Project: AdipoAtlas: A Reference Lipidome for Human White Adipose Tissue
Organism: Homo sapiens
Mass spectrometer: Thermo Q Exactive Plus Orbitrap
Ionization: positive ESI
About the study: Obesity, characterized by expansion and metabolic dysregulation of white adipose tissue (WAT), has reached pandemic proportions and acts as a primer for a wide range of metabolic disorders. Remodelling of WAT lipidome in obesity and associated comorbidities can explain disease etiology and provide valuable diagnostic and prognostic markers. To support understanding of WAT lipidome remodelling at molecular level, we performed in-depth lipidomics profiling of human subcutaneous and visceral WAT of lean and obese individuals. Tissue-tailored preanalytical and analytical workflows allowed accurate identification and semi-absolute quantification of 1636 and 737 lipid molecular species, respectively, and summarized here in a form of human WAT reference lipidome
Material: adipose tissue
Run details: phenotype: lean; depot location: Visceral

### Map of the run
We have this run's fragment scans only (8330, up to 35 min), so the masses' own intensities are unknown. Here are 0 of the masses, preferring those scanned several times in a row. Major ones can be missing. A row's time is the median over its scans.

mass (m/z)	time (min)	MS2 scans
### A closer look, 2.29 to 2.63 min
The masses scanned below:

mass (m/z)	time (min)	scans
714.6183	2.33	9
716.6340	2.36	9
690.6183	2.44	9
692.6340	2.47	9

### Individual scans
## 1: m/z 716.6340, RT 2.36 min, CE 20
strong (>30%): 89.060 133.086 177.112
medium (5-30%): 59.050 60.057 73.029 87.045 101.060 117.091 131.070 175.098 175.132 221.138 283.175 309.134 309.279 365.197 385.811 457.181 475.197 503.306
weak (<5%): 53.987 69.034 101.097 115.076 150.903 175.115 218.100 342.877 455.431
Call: Tentative composition C42H86NO7+. The call may need more than this one scan.
Annotated peaks:
309.279 C20H37O2+
283.175 C12H27O7+
175.098 C8H15O4+
131.070 C6H11O3+
117.091 C6H13O2+
115.076 C6H11O2+
101.097 C6H13O+
101.060 C5H9O2+
87.045 C4H7O2+
73.029 C3H5O2+
59.050 C3H7O+

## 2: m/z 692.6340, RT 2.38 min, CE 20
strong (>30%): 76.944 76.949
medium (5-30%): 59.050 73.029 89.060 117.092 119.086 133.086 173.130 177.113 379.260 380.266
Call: Tentative composition C47H82NO2+.

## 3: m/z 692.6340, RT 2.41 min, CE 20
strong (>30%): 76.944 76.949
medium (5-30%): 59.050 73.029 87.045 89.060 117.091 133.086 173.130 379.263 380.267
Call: Tentative composition C47H82NO2+.

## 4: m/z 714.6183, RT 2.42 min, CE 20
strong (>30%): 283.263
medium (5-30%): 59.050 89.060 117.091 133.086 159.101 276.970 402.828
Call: Tentative composition C47H81NNaO2+. Another ion of the same compound would help confirm this.
Annotated peaks:
283.263 C18H35O2+
117.091 C6H13O2+
59.050 C3H7O+

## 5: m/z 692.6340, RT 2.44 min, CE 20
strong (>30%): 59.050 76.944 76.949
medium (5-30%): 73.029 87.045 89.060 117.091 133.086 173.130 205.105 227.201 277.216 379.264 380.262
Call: Tentative composition C47H82NO2+.

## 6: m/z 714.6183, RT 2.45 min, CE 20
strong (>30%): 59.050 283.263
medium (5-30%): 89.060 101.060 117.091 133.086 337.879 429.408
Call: Tentative composition C47H81NNaO2+. Another ion of the same compound would help confirm this.
Annotated peaks:
283.263 C18H35O2+
117.091 C6H13O2+
101.060 C5H9O2+
59.050 C3H7O+

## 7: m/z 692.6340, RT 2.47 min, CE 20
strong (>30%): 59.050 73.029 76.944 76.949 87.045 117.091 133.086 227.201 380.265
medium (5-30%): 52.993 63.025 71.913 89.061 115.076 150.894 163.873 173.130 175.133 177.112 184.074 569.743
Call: Tentative composition C47H82NO2+.

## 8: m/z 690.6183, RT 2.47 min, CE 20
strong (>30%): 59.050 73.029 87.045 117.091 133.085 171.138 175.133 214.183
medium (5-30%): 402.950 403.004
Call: Tentative composition C47H80NO2+.
Chance of each structure for C47H76O2 [M+NH4]+:
CCC=CCC=CCC=CCC=CCCCCCC(=O)OC1CCC2(C)C(=CCC3C2CCC2(C)C(C(C)CCC(C)C(C)C)CCC32)C1, p=18%
SE 29:1/18:4, CCC=CCC=CCC=CCC=CCCCCC(=O)OC1CCC2(C)C(=CCC3C2CCC2(C)C(C(C)CCC(CC)C(C)C)CCC32)C1, p=8%
something else, p=74%
Annotated peaks:
171.138 C10H19O2+
117.091 C6H13O2+
87.045 C4H7O2+
73.029 C3H5O2+
59.050 C3H7O+

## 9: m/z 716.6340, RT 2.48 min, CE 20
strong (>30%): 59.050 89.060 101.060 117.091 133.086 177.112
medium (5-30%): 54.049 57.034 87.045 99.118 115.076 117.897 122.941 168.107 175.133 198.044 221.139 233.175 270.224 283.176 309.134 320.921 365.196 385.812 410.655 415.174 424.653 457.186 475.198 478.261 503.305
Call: Tentative composition C42H86NO7+. The call may need more than this one scan.
Annotated peaks:
283.176 C12H27O7+
117.091 C6H13O2+
115.076 C6H11O2+
101.060 C5H9O2+
99.118 C7H15+
87.045 C4H7O2+
59.050 C3H7O+
57.034 C3H5O+

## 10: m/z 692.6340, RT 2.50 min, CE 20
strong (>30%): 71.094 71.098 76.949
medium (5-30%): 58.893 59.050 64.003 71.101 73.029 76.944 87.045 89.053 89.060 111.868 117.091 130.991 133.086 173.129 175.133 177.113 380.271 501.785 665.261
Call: Tentative composition C47H82NO2+. A better scan would help confirm this.

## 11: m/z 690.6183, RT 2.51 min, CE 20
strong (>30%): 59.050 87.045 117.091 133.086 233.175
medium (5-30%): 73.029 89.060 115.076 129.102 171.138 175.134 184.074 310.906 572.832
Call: Tentative composition C47H80NO2+.
Annotated peaks:
171.138 C10H19O2+
117.091 C6H13O2+
115.076 C6H11O2+
87.045 C4H7O2+
73.029 C3H5O2+
59.050 C3H7O+

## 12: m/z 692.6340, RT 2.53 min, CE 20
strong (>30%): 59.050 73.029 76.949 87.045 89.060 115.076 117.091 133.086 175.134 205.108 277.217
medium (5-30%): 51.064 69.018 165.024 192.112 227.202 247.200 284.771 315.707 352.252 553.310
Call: Tentative composition C47H82NO2+.
Chance of each structure for C47H78O2 [M+NH4]+:
CCCCCC=CCC=CCC=CCCCCC(=O)OC1CCC2(C)C(=CCC3C2CCC2(C)C(C(C)CCC(CC)C(C)C)CCC32)C1, p=6%
CCCCCC=CCC=CCC=CCC=CCCCC(=O)OC1CCC2(C)C(CCC3C2CCC2(C)C(C(C)CCCC(C)C)CCC32)C1, p=5%
something else, p=89%
Annotated peaks:
277.217 C18H29O2+
227.202 C14H27O2+
117.091 C6H13O2+
115.076 C6H11O2+
87.045 C4H7O2+
73.029 C3H5O2+
59.050 C3H7O+

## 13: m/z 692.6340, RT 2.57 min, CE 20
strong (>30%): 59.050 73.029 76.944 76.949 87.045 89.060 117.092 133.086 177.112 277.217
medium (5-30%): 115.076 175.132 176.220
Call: Tentative composition C47H82NO2+.
Chance of each structure for C47H78O2 [M+NH4]+:
CCCCCC=CCC=CCC=CCC=CCCCC(=O)OC1CCC2(C)C(CCC3C2CCC2(C)C(C(C)CCCC(C)C)CCC32)C1, p=27%
CCCCCC=CCC=CCC=CCCCCC(=O)OC1CCC2(C)C(=CCC3C2CCC2(C)C(C(C)CCC(CC)C(C)C)CCC32)C1, p=4%
something else, p=69%
Annotated peaks:
277.217 C18H29O2+
117.092 C6H13O2+
115.076 C6H11O2+
87.045 C4H7O2+
73.029 C3H5O2+
59.050 C3H7O+

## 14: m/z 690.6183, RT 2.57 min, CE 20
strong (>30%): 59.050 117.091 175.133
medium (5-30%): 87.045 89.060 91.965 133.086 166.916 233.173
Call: Tentative composition C47H80NO2+.
Chance of each structure for C47H76O2 [M+NH4]+:
CCC=CCC=CCC=CCC=CCCCCCC(=O)OC1CCC2(C)C(=CCC3C2CCC2(C)C(C(C)CCC(C)C(C)C)CCC32)C1, p=18%
SE 29:1/18:4, CCC=CCC=CCC=CCC=CCCCCC(=O)OC1CCC2(C)C(=CCC3C2CCC2(C)C(C(C)CCC(CC)C(C)C)CCC32)C1, p=8%
something else, p=74%
Annotated peaks:
117.091 C6H13O2+
87.045 C4H7O2+
59.050 C3H7O+

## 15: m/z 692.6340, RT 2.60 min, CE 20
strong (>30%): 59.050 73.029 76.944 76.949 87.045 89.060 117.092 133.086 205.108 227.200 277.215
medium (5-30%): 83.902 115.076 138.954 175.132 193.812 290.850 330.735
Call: Tentative composition C47H82NO2+.
Annotated peaks:
277.215 C18H29O2+
227.200 C14H27O2+
117.092 C6H13O2+
115.076 C6H11O2+
87.045 C4H7O2+
73.029 C3H5O2+
59.050 C3H7O+

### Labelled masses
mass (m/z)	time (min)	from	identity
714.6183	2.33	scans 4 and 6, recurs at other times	tentatively C47H81NNaO2+ (perhaps background, or a peak's tail)
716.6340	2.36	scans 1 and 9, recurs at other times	tentatively C42H86NO7+ (perhaps background, or a peak's tail)
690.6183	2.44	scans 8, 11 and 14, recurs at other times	tentatively C47H80NO2+ (perhaps background, or a peak's tail)
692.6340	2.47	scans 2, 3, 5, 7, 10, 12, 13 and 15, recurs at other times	tentatively C47H82NO2+ (perhaps background, or a peak's tail)